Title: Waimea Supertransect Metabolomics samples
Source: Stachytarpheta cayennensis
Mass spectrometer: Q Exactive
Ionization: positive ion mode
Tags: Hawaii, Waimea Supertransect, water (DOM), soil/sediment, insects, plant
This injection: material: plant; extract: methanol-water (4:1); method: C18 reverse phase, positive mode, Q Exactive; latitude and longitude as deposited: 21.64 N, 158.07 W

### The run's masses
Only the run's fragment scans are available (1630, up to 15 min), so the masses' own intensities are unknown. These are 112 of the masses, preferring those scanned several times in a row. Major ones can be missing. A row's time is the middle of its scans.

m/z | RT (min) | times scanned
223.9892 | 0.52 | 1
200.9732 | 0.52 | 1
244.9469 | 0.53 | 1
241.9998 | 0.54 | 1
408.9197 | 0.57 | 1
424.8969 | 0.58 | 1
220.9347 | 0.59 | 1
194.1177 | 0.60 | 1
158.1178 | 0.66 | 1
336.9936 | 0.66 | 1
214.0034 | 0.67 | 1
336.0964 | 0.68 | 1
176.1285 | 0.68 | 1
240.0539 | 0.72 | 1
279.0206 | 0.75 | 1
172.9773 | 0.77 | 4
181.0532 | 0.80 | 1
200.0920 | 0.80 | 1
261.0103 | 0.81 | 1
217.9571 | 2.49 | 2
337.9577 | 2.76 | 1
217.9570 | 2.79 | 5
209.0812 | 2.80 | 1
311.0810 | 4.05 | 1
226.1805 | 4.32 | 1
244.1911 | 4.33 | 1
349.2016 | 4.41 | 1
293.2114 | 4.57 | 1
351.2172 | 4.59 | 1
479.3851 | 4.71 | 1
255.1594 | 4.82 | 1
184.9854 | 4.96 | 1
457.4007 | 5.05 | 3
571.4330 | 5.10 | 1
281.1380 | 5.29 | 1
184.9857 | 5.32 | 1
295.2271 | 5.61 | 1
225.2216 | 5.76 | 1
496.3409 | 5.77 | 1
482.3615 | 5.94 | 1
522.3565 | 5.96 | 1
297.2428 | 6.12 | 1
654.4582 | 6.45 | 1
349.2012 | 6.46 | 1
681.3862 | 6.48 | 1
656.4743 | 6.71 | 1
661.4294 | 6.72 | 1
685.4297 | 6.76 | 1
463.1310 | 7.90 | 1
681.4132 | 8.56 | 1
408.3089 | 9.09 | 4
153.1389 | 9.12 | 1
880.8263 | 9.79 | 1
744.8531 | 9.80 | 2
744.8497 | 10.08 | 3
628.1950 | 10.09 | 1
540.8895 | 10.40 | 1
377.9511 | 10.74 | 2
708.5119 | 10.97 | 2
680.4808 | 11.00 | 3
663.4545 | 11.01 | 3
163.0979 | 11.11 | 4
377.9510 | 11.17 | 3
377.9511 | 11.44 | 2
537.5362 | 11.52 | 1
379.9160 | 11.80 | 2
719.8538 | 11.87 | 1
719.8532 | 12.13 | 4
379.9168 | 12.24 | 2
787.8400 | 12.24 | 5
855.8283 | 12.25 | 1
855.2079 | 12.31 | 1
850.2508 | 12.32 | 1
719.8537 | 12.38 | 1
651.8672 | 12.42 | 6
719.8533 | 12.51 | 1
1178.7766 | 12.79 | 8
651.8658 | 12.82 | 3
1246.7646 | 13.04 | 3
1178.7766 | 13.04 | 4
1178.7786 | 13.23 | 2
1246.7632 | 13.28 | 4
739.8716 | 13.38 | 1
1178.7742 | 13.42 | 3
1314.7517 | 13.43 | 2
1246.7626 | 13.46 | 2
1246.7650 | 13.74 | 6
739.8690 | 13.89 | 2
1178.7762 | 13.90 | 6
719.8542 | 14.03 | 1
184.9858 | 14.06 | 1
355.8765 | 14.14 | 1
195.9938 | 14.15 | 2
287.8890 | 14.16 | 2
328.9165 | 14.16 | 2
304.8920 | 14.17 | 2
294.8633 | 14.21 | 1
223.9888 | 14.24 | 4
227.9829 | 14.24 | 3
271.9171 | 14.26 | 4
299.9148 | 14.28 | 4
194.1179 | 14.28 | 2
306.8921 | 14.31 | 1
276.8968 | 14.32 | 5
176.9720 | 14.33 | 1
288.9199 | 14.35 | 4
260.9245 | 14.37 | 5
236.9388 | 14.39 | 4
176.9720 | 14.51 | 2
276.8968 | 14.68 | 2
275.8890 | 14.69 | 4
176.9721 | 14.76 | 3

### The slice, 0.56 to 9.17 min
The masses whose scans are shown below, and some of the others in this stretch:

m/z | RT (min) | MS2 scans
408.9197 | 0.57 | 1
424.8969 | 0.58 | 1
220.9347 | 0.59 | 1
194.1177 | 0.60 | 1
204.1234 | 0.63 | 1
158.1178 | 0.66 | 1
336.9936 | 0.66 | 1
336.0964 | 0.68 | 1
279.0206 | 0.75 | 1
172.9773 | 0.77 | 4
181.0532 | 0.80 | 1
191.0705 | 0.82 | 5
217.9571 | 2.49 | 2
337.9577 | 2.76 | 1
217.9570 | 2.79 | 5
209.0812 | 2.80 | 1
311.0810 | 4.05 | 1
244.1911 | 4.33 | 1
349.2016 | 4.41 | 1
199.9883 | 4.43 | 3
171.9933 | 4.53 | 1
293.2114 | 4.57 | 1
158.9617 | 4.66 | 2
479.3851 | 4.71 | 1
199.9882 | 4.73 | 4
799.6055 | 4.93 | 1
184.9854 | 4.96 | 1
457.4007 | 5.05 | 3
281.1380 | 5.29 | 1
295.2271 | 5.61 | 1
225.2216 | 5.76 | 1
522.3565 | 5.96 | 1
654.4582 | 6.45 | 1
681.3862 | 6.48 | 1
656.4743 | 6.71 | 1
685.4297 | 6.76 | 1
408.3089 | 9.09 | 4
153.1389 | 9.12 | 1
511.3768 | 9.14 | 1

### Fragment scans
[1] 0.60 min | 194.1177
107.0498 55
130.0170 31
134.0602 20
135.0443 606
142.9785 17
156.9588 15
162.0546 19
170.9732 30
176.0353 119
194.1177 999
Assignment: Ion formula C11H16NO2+; adduct and structure open.
Assigned peaks:
- 107.0498 C7H7O+ loss of C4H9NO
- 135.0443 C8H7O2+ loss of C3H9N
- 194.1177 C11H16NO2+ precursor

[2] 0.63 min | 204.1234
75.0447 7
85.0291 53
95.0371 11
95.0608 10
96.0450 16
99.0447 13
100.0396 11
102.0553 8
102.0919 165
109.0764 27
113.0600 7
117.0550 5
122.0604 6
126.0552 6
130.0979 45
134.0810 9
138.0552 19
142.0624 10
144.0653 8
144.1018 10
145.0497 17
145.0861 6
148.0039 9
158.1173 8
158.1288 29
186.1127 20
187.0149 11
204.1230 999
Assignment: Ion formula C9H18NO4+; adduct and structure open.
Assigned peaks:
- 75.0447 C3H7O2+ loss of C6H11NO2
- 85.0291 C4H5O2+ loss of C5H13NO2
- 96.0450 C5H6NO+
- 99.0447 C5H7O2+ loss of C4H11NO2
- 100.0396 C4H6NO2+ loss of C5H12O2
- 102.0553 C4H8NO2+ loss of C5H10O2
- 102.0919 C5H12NO+ loss of C4H6O3
- 134.0810 C5H12NO3+ loss of C4H6O
- 138.0552 C7H8NO2+
- 144.0653 C6H10NO3+ loss of C3H8O
- 144.1018 C7H14NO2+ loss of C2H4O2
- 145.0497 C6H9O4+ loss of C3H9N
- 158.1173 C8H16NO2+ loss of CH2O2
- 186.1127 C9H16NO3+ loss of H2O
- 204.1230 C9H18NO4+ precursor

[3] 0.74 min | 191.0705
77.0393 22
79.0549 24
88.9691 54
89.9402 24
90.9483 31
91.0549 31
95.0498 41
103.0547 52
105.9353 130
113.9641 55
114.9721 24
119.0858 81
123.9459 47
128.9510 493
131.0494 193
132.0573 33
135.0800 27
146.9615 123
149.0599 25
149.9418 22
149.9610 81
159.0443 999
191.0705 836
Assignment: Ion formula C11H11O3+; adduct and structure open.
Assigned peaks:
- 95.0498 C6H7O+ loss of C5H4O2
- 103.0547 C8H7+ loss of C3H4O3
- 119.0858 C9H11+ loss of C2O3
- 131.0494 C9H7O+ loss of C2H4O2
- 159.0443 C10H7O2+ loss of CH4O
- 191.0705 C11H11O3+ precursor

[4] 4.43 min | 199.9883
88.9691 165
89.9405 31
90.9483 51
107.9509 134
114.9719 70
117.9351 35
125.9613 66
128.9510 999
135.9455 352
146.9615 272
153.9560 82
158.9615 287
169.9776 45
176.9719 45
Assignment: Likely inorganic or metal-containing ion.

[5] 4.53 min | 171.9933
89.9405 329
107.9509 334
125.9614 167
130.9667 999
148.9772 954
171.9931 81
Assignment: Likely inorganic or metal-containing ion.

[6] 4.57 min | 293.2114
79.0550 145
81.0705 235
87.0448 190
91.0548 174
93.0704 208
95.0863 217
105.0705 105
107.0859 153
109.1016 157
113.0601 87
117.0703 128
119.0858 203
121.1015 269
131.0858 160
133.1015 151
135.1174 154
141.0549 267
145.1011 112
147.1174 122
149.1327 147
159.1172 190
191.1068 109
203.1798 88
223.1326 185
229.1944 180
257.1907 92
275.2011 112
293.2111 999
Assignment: A weak lead: FA 18:4;O, C18H28O3, [M+H]+.
Assigned peaks:
- 79.0550 C6H7+
- 81.0705 C6H9+
- 87.0448 C4H7O2+
- 91.0548 C7H7+
- 93.0704 C7H9+
- 95.0863 C7H11+ loss of C11H18O3
- 105.0705 C8H9+ loss of C10H20O3
- 107.0859 C8H11+ loss of C10H18O3
- 109.1016 C8H13+ loss of C10H16O3
- 113.0601 C6H9O2+ loss of C12H20O
- 117.0703 C9H9+ loss of C9H20O3
- 119.0858 C9H11+ loss of C9H18O3
- 121.1015 C9H13+ loss of C9H16O3
- 131.0858 C10H11+ loss of C8H18O3
- 133.1015 C10H13+ loss of C8H16O3
- 135.1174 C10H15+ loss of C8H14O3
- 141.0549 C7H9O3+ loss of C11H20
- 145.1011 C11H13+ loss of C7H16O3
- 147.1174 C11H15+ loss of C7H14O3
- 149.1327 C11H17+ loss of C7H12O3
- 159.1172 C12H15+ loss of C6H14O3
- 191.1068 C12H15O2+ loss of C6H14O
- 203.1798 C15H23+ loss of C3H6O3
- 257.1907 C18H25O+ loss of 2 H2O
- 275.2011 C18H27O2+ loss of H2O
- 293.2111 C18H29O3+ precursor

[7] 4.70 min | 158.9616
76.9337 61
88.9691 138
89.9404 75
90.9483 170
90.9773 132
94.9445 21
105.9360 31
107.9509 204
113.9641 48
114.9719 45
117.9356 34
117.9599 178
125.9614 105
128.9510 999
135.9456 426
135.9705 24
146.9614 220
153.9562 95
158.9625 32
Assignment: Likely salt cluster ion.

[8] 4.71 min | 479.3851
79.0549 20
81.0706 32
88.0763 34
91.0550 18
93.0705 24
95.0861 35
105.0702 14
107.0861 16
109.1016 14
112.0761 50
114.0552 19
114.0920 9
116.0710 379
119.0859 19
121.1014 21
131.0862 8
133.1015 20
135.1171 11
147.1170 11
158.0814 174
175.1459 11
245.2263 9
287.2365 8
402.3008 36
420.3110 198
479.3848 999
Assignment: Best ion formula, uncertain: C28H51N2O4+.
Assigned peaks:
- 79.0549 C6H7+
- 81.0706 C6H9+
- 88.0763 C4H10NO+
- 91.0550 C7H7+
- 93.0705 C7H9+
- 95.0861 C7H11+
- 107.0861 C8H11+
- 112.0761 C6H10NO+
- 114.0552 C5H8NO2+
- 116.0710 C5H10NO2+
- 119.0859 C9H11+
- 121.1014 C9H13+
- 133.1015 C10H13+
- 158.0814 C7H12NO3+
- 402.3008 C25H40NO3+
- 420.3110 C25H42NO4+ loss of C3H9N
- 479.3848 C28H51N2O4+ precursor

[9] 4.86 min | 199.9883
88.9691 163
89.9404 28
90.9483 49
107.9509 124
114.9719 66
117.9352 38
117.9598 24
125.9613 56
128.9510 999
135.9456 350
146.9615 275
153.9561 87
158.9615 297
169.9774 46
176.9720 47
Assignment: Likely inorganic or metal-containing ion.

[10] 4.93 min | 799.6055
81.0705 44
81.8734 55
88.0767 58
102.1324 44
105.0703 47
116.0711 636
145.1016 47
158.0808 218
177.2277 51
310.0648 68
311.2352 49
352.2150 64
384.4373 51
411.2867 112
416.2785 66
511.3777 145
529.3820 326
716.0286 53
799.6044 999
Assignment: No annotation.

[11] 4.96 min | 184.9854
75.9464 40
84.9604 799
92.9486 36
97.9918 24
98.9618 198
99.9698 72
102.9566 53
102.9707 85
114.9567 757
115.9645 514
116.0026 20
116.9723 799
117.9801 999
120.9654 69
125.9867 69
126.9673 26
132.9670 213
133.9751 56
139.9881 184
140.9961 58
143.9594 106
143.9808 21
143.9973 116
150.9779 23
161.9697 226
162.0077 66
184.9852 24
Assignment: Likely inorganic or metal-containing ion.

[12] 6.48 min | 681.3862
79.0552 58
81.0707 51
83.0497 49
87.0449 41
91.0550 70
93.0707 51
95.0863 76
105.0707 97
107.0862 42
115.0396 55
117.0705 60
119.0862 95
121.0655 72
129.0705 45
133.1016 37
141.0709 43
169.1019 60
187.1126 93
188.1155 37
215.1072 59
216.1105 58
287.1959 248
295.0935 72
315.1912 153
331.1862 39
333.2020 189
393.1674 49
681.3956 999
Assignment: Unassigned.

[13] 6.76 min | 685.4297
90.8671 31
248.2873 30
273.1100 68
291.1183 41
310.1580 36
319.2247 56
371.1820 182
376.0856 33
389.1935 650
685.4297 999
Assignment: Candidate ion formulas, none certain: C38H62NaO9+ 0.13.

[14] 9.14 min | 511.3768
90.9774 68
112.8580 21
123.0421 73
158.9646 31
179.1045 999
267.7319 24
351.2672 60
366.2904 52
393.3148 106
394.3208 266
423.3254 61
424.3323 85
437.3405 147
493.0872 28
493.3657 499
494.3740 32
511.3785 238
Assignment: Candidate ion formulas, none certain: C31H52NaO4+ 0.63. Top candidate: [M+Na]+ of C31H52O4. Assuming C31H52NaO4+: fragment formulas: 493.3657 C31H50NaO3+, 437.3405 C28H46NaO2+, 351.2672 C23H36NaO+, 179.1045 C9H16NaO2+, 123.0421 C5H8NaO2+.

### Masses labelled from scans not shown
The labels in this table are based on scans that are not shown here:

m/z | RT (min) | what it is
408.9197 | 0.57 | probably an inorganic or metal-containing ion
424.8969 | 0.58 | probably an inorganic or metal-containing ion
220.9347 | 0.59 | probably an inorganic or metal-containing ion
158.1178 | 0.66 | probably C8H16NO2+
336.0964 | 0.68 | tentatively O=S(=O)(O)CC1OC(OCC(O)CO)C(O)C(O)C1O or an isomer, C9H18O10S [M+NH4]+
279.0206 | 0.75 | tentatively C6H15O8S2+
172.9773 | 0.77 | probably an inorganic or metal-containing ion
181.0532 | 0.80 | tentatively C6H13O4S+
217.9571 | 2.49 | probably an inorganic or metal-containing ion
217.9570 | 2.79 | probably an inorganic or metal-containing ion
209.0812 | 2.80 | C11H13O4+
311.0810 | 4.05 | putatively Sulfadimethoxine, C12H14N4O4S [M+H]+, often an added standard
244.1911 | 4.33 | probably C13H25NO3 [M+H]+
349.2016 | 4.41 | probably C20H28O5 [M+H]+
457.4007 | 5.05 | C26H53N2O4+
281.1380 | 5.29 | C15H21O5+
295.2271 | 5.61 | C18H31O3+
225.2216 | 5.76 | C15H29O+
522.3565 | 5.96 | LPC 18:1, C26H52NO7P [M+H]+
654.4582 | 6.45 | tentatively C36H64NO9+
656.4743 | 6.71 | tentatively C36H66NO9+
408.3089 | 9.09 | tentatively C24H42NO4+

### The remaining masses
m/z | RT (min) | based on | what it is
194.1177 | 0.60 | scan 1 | C11H16NO2+
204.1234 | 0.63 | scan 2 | C9H18NO4+
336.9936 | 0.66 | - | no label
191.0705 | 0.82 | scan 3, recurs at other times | C11H11O3+ (perhaps background, or a peak's tail)
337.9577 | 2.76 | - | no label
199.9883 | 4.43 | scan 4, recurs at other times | probably an inorganic or metal-containing ion (perhaps background, or a peak's tail)
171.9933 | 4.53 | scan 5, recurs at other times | probably an inorganic or metal-containing ion (perhaps background, or a peak's tail)
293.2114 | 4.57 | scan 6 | tentatively FA 18:4;O, C18H28O3 [M+H]+
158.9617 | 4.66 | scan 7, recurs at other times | probably a salt cluster ion (perhaps background, or a peak's tail)
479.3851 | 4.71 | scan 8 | tentatively C28H51N2O4+
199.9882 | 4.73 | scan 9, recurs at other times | probably an inorganic or metal-containing ion (perhaps background, or a peak's tail)
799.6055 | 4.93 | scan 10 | no label
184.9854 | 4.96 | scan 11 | probably an inorganic or metal-containing ion
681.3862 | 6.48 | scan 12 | no label
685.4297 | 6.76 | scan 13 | no label
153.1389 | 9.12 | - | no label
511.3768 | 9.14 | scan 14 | no label